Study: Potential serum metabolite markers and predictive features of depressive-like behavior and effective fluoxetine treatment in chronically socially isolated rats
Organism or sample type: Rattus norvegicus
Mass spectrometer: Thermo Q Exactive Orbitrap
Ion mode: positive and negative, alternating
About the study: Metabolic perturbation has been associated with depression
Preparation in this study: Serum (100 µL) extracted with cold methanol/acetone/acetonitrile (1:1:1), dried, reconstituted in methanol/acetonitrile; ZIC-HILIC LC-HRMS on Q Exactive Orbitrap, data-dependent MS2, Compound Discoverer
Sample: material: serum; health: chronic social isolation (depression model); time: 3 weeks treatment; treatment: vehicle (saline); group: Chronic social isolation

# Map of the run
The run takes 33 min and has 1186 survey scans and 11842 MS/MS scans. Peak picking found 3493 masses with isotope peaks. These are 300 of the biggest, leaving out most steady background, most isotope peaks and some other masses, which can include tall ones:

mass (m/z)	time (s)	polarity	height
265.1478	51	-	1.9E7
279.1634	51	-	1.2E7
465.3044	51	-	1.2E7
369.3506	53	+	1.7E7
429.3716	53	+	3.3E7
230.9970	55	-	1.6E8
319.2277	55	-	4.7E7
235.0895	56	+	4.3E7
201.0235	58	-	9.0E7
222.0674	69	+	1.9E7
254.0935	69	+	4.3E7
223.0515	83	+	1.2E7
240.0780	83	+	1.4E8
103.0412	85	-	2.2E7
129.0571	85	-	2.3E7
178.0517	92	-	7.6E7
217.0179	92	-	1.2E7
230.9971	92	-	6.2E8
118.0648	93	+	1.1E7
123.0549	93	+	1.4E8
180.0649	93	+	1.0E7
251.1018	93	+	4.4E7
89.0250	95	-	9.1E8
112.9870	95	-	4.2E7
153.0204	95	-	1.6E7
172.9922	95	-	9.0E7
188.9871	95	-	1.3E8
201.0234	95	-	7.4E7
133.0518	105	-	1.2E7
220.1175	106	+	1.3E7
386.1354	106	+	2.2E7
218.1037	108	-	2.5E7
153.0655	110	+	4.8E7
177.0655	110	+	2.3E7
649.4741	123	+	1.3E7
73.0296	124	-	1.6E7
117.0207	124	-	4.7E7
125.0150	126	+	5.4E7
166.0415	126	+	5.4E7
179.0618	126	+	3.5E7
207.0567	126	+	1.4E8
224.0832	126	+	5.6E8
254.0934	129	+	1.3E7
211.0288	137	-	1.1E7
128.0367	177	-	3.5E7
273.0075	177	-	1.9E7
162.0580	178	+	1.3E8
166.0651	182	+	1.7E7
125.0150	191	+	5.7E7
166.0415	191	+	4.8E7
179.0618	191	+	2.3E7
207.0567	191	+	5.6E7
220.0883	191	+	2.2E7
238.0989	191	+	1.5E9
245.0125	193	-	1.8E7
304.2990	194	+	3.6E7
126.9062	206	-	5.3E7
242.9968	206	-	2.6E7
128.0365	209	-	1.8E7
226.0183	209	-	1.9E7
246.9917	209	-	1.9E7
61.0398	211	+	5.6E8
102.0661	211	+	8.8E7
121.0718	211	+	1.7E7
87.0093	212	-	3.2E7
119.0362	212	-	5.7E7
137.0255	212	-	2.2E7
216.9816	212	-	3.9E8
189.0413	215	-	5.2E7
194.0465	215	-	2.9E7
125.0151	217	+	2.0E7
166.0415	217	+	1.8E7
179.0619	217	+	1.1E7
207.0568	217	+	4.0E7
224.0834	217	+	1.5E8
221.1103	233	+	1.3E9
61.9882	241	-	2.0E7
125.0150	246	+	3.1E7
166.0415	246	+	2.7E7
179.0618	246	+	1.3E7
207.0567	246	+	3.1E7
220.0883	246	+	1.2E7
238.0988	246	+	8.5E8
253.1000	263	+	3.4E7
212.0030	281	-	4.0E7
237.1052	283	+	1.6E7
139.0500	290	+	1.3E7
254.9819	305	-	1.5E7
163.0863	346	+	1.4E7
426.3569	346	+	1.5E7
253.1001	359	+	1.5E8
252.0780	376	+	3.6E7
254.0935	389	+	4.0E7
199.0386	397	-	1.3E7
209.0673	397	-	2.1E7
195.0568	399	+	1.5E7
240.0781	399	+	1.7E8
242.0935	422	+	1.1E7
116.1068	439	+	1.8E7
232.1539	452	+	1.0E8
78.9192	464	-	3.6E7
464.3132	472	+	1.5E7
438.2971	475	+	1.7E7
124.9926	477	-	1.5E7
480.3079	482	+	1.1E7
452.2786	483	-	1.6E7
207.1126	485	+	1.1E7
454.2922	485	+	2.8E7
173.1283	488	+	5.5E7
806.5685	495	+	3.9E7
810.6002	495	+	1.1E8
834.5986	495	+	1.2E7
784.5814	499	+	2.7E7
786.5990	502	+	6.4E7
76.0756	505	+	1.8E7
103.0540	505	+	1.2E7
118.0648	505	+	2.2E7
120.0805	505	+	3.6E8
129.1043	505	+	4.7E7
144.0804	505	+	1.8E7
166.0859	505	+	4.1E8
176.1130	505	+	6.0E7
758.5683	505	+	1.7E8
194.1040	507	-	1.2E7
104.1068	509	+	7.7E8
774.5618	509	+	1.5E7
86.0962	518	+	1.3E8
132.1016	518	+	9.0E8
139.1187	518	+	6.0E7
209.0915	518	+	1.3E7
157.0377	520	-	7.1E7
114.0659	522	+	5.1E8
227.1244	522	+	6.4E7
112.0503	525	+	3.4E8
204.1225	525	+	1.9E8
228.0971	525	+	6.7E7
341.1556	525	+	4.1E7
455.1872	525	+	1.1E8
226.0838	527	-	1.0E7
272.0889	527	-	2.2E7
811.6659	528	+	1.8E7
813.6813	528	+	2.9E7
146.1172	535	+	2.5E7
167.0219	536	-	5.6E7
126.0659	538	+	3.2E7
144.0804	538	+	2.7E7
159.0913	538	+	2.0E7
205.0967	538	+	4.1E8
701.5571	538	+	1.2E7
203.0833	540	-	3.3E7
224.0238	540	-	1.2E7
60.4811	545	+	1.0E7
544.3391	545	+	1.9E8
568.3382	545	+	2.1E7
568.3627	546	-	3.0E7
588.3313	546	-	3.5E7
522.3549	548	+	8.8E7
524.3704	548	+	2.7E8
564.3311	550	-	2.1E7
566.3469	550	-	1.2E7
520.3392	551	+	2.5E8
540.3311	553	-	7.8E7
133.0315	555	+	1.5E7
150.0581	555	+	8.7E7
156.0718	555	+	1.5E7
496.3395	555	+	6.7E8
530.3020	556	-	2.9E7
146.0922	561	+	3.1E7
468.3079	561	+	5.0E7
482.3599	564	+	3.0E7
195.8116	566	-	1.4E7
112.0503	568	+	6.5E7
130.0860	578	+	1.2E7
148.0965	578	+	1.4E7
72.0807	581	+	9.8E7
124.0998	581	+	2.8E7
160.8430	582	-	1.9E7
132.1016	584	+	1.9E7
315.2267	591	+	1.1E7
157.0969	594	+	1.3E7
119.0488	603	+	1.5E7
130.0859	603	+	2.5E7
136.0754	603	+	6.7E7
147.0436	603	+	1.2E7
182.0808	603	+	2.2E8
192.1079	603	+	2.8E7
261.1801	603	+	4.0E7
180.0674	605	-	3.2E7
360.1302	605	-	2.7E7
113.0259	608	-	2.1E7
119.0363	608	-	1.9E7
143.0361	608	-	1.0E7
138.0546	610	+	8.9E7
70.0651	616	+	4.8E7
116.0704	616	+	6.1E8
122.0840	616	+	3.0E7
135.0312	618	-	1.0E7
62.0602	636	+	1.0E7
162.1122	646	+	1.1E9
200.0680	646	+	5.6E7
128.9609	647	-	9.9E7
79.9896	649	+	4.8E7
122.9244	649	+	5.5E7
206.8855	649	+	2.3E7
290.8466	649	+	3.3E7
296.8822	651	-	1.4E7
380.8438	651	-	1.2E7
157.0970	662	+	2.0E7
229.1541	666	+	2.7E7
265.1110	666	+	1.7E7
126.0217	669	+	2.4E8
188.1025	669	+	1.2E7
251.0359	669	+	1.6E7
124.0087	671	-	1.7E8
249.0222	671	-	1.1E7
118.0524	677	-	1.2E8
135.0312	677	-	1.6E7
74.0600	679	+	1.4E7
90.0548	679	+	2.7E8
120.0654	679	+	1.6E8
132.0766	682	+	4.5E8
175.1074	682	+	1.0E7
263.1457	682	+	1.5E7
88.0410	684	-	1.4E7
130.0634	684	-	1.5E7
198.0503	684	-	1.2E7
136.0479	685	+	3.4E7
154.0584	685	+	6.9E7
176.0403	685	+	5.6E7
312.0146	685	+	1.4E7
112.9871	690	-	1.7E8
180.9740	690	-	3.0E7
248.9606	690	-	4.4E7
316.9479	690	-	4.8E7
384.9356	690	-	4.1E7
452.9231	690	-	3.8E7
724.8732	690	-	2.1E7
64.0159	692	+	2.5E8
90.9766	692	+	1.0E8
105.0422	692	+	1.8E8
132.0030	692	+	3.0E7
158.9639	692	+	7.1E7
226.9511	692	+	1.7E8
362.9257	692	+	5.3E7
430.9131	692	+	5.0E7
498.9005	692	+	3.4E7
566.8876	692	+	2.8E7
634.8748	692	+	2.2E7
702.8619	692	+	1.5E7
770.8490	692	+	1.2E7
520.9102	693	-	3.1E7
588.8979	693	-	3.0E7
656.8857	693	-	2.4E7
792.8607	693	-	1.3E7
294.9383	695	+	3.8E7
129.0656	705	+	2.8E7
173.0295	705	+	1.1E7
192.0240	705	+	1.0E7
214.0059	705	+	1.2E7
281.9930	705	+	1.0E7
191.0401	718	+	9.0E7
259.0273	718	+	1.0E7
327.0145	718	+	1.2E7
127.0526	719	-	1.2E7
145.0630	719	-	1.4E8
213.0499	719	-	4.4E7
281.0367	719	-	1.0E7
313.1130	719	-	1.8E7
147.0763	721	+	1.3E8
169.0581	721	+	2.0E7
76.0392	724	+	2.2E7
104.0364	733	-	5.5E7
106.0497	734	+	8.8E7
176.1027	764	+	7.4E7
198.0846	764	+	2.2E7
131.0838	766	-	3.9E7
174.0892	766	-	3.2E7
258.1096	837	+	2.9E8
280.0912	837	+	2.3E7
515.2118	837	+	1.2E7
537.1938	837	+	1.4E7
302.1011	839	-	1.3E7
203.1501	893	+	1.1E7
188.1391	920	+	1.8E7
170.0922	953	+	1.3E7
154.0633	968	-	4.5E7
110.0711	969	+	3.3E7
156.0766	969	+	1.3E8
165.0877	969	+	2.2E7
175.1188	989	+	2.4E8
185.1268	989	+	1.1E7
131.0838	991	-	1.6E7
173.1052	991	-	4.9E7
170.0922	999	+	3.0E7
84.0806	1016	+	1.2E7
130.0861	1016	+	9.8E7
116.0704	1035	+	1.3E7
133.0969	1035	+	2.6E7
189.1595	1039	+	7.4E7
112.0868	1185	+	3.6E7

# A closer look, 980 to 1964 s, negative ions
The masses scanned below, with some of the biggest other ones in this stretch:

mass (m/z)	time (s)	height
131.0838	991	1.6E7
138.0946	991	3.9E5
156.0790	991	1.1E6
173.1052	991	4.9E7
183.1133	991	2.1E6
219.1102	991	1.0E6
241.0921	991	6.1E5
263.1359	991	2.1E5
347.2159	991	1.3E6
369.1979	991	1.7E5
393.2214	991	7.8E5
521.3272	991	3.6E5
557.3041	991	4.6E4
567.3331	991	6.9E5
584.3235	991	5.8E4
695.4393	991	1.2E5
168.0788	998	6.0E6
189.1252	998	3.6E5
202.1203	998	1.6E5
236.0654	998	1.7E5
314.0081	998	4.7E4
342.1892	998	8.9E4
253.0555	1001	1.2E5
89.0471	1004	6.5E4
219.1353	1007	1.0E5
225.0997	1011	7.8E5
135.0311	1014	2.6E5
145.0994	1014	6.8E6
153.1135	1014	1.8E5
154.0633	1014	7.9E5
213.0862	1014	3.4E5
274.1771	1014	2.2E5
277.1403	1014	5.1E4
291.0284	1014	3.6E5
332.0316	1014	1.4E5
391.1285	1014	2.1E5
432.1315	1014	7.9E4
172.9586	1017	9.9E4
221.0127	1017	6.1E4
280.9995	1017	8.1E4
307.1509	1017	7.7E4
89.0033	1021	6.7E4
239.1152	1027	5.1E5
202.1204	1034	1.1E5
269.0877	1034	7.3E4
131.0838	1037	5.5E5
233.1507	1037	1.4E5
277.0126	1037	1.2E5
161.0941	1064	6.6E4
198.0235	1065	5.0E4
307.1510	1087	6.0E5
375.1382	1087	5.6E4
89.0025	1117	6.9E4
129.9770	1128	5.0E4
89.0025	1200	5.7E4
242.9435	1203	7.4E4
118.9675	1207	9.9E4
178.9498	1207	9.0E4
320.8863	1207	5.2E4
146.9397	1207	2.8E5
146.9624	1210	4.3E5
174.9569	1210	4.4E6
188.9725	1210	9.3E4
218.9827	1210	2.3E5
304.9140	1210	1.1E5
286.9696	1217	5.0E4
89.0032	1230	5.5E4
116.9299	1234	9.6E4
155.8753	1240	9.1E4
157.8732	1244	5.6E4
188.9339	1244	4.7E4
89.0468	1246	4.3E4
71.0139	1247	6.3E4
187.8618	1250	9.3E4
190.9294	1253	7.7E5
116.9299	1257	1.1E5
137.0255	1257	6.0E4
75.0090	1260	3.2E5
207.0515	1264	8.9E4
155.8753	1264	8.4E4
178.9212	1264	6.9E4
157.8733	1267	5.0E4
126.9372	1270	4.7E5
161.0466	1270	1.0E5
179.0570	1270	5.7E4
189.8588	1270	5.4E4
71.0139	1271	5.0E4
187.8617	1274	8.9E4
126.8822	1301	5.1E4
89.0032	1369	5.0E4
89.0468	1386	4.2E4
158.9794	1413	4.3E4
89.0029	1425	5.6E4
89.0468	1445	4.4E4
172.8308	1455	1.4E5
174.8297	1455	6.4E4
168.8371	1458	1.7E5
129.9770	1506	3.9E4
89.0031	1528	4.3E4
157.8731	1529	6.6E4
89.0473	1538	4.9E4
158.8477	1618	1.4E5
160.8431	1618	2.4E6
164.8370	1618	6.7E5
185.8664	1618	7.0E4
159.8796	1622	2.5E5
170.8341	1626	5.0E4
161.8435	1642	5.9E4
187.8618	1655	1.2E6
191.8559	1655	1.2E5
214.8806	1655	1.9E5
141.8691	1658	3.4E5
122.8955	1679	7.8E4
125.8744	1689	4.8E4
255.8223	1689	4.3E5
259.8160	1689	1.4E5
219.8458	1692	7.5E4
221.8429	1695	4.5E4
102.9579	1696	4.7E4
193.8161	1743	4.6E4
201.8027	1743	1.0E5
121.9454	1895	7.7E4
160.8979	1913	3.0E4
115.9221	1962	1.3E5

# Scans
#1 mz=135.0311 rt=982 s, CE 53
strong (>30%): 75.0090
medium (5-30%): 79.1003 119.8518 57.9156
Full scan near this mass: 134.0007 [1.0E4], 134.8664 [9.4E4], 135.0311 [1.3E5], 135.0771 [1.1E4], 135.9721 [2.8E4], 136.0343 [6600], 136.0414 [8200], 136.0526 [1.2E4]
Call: Ion formula C5H3N4O-; adduct and structure open. Some main peaks are unassigned, so the spectrum may be mixed.

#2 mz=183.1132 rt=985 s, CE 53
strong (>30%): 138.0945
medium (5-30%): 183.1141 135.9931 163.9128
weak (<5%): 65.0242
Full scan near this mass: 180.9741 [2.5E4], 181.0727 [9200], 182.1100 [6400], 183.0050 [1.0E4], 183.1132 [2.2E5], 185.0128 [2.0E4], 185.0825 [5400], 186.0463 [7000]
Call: Ion formula probably C9H15N2O2-. Some main peaks are unassigned, so the spectrum may be mixed.

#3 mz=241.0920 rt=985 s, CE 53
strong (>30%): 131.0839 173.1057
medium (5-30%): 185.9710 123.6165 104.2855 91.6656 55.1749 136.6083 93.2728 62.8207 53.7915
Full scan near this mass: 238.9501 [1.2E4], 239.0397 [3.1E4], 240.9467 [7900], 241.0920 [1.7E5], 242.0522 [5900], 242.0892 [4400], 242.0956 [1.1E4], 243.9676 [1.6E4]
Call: Ion formula probably C7H14N4NaO4-. Another ion of the same compound would help confirm this. Confidence 0.80.
Peak assignments:
- 131.0839: C5H11N2O2-
- 173.1057: C6H13N4O2-

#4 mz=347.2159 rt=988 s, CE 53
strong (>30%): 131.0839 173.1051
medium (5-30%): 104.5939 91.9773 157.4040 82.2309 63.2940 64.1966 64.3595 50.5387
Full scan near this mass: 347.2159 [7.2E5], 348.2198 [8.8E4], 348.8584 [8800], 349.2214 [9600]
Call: Ion formula probably C12H27N8O4-. Another ion of the same compound would help confirm this. Confidence 0.78.
Peak assignments:
- 131.0839: C5H11N2O2-
- 173.1051: C6H13N4O2-

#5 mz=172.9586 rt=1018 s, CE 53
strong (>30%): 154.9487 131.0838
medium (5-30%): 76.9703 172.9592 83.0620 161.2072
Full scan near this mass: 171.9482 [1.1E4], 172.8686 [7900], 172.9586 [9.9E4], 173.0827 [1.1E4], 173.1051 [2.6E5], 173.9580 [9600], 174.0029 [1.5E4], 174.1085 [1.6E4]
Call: Precursor loses H2O to 154.9487. The spectrum may be mixed.

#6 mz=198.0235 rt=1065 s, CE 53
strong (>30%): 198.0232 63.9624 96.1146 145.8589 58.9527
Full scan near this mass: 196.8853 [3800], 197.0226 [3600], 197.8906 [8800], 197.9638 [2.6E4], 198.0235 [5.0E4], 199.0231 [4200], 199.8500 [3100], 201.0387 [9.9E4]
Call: Reads as inorganic or metal-containing ion. Confidence 0.65.

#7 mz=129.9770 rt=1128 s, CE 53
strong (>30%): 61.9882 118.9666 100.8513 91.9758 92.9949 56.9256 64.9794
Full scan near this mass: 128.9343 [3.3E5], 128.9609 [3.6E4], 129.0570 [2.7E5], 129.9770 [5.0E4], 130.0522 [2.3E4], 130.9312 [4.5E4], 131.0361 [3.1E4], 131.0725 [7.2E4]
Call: Reads as inorganic or metal-containing ion. Confidence 0.65. The spectrum may be mixed.

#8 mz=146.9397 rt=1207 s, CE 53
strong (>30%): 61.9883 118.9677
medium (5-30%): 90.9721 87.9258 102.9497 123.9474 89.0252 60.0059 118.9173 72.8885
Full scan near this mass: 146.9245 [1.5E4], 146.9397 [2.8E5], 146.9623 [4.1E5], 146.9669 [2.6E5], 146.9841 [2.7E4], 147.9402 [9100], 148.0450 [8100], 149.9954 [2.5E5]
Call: Unknown. The spectrum may be mixed.

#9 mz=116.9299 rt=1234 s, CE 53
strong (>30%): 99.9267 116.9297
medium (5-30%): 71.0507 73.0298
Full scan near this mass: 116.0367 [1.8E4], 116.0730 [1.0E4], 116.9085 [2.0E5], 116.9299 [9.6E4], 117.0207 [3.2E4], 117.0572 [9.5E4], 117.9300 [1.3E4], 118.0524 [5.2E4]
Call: Reads as inorganic or metal-containing ion. This scan alone may not settle the call. Confidence 0.78. The spectrum may be mixed.

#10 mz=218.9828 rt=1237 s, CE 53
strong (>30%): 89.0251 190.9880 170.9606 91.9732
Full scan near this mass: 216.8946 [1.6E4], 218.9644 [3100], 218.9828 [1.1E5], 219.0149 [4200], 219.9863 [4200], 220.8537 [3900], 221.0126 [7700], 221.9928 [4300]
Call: Reads as inorganic or metal-containing ion. Confidence 0.80.

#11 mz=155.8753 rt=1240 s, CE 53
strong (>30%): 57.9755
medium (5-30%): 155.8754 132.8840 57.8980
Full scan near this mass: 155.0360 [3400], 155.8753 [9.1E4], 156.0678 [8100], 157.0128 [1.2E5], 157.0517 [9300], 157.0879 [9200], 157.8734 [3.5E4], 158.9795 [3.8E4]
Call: Reads as inorganic or metal-containing ion. This scan alone may not settle the call. Confidence 0.78.

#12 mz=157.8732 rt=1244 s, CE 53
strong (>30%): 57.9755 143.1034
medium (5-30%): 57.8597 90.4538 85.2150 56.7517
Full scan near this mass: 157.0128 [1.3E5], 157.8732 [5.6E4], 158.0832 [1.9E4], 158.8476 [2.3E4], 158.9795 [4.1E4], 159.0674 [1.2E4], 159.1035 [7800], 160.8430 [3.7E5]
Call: Reads as inorganic or metal-containing ion. This scan alone may not settle the call. Confidence 0.78.

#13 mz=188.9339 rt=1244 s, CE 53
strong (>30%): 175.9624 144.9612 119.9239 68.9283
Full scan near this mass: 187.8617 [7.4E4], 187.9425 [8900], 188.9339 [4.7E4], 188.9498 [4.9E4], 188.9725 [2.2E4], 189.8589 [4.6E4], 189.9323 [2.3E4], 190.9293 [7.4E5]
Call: Reads as inorganic or metal-containing ion. Confidence 0.65. The spectrum may be mixed.

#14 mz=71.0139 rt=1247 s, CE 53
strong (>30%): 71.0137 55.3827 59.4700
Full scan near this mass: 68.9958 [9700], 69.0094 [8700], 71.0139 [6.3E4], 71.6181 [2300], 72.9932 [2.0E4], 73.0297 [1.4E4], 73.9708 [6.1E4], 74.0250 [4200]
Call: Ion formula probably C3H3O2-. Another ion of the same compound would help confirm this. Some main peaks are unassigned, so the spectrum may be mixed.

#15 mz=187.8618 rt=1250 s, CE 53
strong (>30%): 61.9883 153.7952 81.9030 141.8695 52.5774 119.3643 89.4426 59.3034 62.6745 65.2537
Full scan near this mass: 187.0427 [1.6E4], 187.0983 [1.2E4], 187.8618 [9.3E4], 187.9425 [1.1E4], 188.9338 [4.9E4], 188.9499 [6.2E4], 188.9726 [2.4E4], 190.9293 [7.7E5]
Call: Reads as inorganic or metal-containing ion. This scan alone may not settle the call. Confidence 0.78.

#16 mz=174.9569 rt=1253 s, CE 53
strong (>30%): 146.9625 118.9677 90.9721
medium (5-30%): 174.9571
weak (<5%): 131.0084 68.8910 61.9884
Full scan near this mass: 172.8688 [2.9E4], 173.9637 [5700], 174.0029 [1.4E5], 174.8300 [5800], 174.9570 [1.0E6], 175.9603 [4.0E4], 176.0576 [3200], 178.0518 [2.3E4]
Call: Reads as calcium adduct ion (CaC3H3O6-). Confidence 0.89.

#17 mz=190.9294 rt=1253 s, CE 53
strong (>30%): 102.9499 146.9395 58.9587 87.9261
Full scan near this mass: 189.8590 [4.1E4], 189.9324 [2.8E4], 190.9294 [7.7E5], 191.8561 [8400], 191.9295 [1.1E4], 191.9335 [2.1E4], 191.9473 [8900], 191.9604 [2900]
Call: Reads as inorganic or metal-containing ion. Confidence 0.80.

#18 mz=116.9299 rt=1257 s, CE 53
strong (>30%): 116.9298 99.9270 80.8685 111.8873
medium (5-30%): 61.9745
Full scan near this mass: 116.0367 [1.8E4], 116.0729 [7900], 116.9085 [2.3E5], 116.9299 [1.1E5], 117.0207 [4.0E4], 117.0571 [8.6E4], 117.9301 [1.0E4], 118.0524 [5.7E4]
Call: Reads as inorganic or metal-containing ion. Confidence 0.65. The spectrum may be mixed.

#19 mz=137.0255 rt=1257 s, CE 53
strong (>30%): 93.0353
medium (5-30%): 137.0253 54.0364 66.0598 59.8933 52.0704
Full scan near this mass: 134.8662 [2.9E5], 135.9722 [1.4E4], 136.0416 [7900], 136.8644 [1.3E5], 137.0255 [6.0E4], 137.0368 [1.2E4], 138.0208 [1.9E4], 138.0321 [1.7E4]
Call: Precursor loses CO2 to 93.0353. The spectrum may be mixed.

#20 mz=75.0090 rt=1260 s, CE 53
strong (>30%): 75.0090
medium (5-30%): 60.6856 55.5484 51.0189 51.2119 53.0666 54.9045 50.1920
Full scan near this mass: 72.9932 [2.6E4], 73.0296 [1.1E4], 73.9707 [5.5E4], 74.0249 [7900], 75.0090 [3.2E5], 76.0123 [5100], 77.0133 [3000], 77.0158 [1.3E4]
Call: Ion formula probably C2H3O3-. This scan alone may not settle the call.

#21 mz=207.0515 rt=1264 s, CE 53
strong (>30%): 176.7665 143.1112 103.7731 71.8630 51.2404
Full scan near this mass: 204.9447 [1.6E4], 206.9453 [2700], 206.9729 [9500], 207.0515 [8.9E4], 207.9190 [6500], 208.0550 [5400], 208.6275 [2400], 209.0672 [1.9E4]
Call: Ion formula probably C8H7N4O3-. Another ion of the same compound would help confirm this. Some main peaks are unassigned, so the spectrum may be mixed.

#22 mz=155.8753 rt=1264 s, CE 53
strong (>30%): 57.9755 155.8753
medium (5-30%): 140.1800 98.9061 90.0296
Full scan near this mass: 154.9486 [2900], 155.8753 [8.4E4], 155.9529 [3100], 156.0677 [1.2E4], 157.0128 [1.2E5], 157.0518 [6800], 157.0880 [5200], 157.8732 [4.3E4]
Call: Reads as inorganic or metal-containing ion. Confidence 0.65.

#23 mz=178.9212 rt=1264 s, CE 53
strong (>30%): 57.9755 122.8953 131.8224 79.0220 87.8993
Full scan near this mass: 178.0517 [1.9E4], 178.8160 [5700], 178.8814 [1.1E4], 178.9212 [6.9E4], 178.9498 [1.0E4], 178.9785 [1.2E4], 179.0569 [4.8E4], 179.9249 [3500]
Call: Reads as inorganic or metal-containing ion. Confidence 0.65. The spectrum may be mixed.

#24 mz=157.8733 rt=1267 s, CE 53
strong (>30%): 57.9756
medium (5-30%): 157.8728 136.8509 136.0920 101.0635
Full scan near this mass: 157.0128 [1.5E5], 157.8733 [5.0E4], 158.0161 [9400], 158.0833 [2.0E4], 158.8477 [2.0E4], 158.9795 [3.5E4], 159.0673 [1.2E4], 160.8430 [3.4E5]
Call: Reads as inorganic or metal-containing ion. Confidence 0.65.

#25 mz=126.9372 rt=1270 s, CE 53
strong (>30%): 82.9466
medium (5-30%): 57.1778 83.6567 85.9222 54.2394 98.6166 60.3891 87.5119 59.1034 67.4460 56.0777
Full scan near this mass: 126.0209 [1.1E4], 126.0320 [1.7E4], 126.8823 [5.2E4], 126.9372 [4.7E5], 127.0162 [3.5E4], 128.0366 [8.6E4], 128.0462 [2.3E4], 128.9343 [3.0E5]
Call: Reads as inorganic or metal-containing ion. This scan alone may not settle the call. Confidence 0.78.

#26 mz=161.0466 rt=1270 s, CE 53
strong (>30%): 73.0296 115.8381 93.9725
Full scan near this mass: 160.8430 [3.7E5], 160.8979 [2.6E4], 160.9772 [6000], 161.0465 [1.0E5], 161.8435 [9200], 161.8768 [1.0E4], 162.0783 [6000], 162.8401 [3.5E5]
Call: Ion formula probably C7H5N4O-. This scan alone may not settle the call. The spectrum may be mixed.

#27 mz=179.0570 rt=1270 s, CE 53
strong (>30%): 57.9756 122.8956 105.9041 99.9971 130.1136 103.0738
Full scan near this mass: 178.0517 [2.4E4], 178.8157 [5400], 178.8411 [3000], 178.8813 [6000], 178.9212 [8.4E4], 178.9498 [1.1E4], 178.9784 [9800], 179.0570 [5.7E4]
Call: Ion formula probably C7H7N4O2-. Another ion of the same compound would help confirm this. Some main peaks are unassigned, so the spectrum may be mixed. The spectrum may be mixed.

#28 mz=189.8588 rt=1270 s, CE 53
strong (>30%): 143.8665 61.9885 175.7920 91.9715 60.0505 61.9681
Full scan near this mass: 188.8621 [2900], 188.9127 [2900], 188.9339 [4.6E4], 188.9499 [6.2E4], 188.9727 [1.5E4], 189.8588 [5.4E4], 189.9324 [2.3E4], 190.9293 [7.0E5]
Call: Reads as inorganic or metal-containing ion. Confidence 0.65.

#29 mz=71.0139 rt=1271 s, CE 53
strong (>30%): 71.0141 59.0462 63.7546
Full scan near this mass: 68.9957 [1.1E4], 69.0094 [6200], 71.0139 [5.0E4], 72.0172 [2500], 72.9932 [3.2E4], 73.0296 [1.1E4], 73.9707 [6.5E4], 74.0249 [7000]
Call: Ion formula probably C3H3O2-. Another ion of the same compound would help confirm this.

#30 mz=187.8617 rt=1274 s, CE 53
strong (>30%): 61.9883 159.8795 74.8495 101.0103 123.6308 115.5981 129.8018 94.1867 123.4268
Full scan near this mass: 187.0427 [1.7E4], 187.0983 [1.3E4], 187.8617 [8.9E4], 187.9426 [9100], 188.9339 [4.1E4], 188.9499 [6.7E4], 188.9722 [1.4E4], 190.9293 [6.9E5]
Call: Reads as inorganic or metal-containing ion. This scan alone may not settle the call. Confidence 0.78.

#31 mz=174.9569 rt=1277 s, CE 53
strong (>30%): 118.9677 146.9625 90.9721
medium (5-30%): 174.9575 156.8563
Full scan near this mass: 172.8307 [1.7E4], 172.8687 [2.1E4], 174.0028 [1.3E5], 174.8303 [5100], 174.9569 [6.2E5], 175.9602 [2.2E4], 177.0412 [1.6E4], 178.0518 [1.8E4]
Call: Reads as calcium adduct ion (CaC3H3O6-). Confidence 0.89.

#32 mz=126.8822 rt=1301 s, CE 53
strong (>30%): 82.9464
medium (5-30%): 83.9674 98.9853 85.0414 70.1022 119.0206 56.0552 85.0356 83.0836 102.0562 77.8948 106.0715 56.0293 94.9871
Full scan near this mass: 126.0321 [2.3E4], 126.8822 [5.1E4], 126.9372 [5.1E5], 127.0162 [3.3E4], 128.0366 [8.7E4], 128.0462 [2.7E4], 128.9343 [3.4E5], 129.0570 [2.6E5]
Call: No confident match or formula. The spectrum may be mixed.

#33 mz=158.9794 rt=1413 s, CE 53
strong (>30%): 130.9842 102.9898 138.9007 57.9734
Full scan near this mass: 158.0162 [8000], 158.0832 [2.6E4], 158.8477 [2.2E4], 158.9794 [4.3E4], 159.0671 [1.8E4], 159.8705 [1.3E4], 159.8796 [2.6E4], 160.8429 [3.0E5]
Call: Reads as inorganic or metal-containing ion. Confidence 0.65. The spectrum may be mixed.

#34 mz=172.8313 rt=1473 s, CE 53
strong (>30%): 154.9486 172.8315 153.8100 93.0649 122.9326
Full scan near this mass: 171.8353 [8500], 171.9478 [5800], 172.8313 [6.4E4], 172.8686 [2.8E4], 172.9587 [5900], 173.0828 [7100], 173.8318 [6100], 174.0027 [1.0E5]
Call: Reads as inorganic or metal-containing ion. Confidence 0.65.

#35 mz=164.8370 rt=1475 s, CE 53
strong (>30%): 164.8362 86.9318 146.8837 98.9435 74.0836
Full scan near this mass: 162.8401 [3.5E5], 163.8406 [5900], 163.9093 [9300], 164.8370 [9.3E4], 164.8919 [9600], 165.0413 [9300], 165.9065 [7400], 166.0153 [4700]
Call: Reads as inorganic or metal-containing ion. Confidence 0.65.

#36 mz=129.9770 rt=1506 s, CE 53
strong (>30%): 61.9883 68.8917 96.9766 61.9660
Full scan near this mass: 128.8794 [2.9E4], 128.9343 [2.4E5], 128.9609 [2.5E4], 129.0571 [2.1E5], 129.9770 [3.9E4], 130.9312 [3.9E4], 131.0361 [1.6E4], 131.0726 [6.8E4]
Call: Reads as inorganic or metal-containing ion. Confidence 0.65. The spectrum may be mixed.

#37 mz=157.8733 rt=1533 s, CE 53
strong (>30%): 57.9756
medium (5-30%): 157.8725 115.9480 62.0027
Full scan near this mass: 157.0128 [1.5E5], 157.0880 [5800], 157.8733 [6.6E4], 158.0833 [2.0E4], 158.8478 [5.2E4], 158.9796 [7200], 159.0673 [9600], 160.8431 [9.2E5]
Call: Reads as inorganic or metal-containing ion. This scan alone may not settle the call. Confidence 0.78.

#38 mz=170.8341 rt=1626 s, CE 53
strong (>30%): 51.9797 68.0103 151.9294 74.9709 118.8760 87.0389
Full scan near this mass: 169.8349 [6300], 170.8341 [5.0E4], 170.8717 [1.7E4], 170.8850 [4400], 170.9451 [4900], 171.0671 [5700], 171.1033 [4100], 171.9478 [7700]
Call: Reads as inorganic or metal-containing ion. Confidence 0.65.

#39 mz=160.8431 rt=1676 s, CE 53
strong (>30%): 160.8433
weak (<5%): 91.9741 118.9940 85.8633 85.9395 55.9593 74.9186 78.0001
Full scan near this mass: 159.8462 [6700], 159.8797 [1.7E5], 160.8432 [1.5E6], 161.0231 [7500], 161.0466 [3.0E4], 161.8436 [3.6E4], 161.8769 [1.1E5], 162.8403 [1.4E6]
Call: Reads as inorganic or metal-containing ion. Confidence 0.65.

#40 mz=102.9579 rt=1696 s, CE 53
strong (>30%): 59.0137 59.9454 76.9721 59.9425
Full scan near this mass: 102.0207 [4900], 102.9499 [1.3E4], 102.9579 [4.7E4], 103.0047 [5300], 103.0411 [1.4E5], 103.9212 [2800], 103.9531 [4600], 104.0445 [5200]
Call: Reads as inorganic or metal-containing ion. Confidence 0.65. The spectrum may be mixed.

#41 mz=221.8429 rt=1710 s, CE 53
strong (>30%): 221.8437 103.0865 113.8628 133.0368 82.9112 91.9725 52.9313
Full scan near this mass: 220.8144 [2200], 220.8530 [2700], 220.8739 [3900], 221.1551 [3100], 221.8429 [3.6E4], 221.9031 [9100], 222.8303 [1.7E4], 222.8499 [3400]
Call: Reads as inorganic or metal-containing ion. Confidence 0.65.

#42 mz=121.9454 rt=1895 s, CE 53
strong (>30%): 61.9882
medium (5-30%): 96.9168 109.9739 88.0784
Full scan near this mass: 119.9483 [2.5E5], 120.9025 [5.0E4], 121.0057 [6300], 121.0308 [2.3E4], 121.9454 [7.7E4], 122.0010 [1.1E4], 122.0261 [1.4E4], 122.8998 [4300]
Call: Reads as inorganic or metal-containing ion. Confidence 0.65.

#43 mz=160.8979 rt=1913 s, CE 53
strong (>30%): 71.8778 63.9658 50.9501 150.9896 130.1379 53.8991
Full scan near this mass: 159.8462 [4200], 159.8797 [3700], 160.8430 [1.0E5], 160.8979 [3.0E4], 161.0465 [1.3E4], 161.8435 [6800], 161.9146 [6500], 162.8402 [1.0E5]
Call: Reads as inorganic or metal-containing ion. Confidence 0.65. The spectrum may be mixed.

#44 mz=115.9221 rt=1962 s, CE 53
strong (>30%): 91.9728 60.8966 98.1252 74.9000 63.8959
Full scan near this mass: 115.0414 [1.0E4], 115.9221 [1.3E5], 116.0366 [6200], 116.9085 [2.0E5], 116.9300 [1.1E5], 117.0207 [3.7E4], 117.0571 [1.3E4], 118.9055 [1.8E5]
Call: Reads as inorganic or metal-containing ion. Confidence 0.65.

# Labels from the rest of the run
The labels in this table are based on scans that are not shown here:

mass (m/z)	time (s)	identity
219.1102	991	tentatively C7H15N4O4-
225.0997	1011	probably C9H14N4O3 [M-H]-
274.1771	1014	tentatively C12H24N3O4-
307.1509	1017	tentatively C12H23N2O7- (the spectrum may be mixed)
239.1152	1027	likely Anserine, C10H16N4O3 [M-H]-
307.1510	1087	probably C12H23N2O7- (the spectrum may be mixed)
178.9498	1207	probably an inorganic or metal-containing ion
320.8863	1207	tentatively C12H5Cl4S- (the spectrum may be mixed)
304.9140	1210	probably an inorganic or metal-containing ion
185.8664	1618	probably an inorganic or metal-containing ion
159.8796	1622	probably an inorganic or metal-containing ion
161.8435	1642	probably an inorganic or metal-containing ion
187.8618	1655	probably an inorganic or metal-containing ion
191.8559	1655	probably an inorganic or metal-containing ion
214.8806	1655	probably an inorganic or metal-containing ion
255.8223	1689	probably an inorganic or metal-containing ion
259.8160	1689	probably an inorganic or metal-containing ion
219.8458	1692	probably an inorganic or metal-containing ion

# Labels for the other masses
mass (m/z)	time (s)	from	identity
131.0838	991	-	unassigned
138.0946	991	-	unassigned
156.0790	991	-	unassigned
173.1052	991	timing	probably [M-H]- of the molecule that gives 219.1102 (tentatively C6H14N4O2)
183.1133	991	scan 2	tentatively C9H15N2O2- (the spectrum may be mixed)
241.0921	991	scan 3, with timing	probably [M-H+HCOONa]- of the molecule that gives 219.1102 (tentatively C6H14N4O2)
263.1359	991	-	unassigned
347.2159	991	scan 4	tentatively C12H27N8O4-, which with 393.2214, 369.1979 and 695.4393 fits [M-H]- of C12H28N8O4
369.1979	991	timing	probably [M+Na-2H]- of the molecule that gives 347.2159 (tentatively C12H28N8O4)
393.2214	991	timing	probably [M+HCOO]- of the molecule that gives 347.2159 (tentatively C12H28N8O4)
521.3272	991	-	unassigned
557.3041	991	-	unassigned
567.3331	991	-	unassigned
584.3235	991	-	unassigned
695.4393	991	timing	probably [2M-H]- of the molecule that gives 347.2159 (tentatively C12H28N8O4)
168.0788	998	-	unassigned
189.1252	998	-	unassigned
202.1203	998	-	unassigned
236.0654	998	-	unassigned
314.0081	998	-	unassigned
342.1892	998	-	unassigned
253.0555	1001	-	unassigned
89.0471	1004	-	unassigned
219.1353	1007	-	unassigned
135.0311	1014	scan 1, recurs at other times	probably C5H3N4O- (the spectrum may be mixed) (perhaps background, or a peak's tail)
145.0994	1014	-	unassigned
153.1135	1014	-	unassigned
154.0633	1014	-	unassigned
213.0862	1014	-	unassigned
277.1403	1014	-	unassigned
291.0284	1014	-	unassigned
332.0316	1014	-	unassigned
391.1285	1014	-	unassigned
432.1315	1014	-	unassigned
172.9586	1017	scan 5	unassigned
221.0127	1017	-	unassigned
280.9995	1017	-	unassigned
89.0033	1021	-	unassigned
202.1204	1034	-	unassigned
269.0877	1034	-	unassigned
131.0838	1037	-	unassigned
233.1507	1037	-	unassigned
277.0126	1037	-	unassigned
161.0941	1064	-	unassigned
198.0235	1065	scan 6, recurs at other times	probably an inorganic or metal-containing ion (perhaps background, or a peak's tail)
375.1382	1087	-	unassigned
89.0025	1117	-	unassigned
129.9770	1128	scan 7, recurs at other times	probably an inorganic or metal-containing ion (perhaps background, or a peak's tail)
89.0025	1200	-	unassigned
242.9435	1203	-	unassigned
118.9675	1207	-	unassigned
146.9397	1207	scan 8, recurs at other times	unassigned (perhaps background, or a peak's tail)
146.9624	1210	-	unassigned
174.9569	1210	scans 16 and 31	probably a calcium adduct ion
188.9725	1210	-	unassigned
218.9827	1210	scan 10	probably an inorganic or metal-containing ion
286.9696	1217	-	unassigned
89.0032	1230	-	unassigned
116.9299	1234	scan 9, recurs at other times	probably an inorganic or metal-containing ion (perhaps background, or a peak's tail)
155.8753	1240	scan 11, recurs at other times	probably an inorganic or metal-containing ion (perhaps background, or a peak's tail)
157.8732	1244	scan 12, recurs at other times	probably an inorganic or metal-containing ion (perhaps background, or a peak's tail)
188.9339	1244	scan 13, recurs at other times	probably an inorganic or metal-containing ion (perhaps background, or a peak's tail)
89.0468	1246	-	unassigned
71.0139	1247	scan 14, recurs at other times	tentatively C3H3O2- (the spectrum may be mixed) (perhaps background, or a peak's tail)
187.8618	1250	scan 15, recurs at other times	probably an inorganic or metal-containing ion (perhaps background, or a peak's tail)
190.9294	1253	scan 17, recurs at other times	probably an inorganic or metal-containing ion (perhaps background, or a peak's tail)
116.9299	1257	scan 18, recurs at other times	probably an inorganic or metal-containing ion (perhaps background, or a peak's tail)
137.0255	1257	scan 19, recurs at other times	unassigned (perhaps background, or a peak's tail)
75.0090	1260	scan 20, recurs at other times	tentatively C2H3O3- (perhaps background, or a peak's tail)
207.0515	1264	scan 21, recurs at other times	tentatively C8H7N4O3- (the spectrum may be mixed) (perhaps background, or a peak's tail)
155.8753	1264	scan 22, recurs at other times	probably an inorganic or metal-containing ion (perhaps background, or a peak's tail)
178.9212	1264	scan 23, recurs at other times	probably an inorganic or metal-containing ion (perhaps background, or a peak's tail)
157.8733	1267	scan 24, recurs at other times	probably an inorganic or metal-containing ion (perhaps background, or a peak's tail)
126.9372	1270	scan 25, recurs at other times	probably an inorganic or metal-containing ion (perhaps background, or a peak's tail)
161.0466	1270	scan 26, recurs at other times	tentatively C7H5N4O- (the spectrum may be mixed) (perhaps background, or a peak's tail)
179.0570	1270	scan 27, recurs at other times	tentatively C7H7N4O2- (the spectrum may be mixed) (perhaps background, or a peak's tail)
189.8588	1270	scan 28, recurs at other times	probably an inorganic or metal-containing ion (perhaps background, or a peak's tail)
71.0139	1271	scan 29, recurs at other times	tentatively C3H3O2- (perhaps background, or a peak's tail)
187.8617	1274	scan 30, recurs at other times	probably an inorganic or metal-containing ion (perhaps background, or a peak's tail)
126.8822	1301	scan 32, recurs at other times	unassigned (perhaps background, or a peak's tail)
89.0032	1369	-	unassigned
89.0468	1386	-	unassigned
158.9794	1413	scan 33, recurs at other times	probably an inorganic or metal-containing ion (perhaps background, or a peak's tail)
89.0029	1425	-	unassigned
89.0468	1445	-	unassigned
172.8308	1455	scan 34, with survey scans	probably an isotope peak of 170.8342
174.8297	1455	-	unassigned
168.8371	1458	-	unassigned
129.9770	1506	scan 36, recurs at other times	probably an inorganic or metal-containing ion (perhaps background, or a peak's tail)
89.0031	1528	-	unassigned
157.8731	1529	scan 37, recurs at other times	probably an inorganic or metal-containing ion (perhaps background, or a peak's tail)
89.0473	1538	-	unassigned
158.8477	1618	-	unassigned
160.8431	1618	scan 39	probably an inorganic or metal-containing ion
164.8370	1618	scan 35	probably an inorganic or metal-containing ion
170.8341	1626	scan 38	probably an inorganic or metal-containing ion
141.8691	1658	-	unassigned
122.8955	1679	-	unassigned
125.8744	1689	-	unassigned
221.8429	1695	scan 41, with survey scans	probably an isotope peak of 219.8458
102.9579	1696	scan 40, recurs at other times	probably an inorganic or metal-containing ion (perhaps background, or a peak's tail)
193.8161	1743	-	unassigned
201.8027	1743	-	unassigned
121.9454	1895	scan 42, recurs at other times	probably an inorganic or metal-containing ion (perhaps background, or a peak's tail)
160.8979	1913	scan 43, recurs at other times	probably an inorganic or metal-containing ion (perhaps background, or a peak's tail)
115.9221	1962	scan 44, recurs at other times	probably an inorganic or metal-containing ion (perhaps background, or a peak's tail)

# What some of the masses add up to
- At 991 s, 4 masses probably come from one molecule, C12H28N8O4: 347.2159 [M-H]-, 393.2214 [M+HCOO]-, 369.1979 [M+Na-2H]- and 695.4393 [2M-H]-.
- At 991 s, 3 masses probably come from one molecule, C6H14N4O2: 219.1102 [M+HCOO]-, 173.1052 [M-H]- and 241.0921 [M-H+HCOONa]-.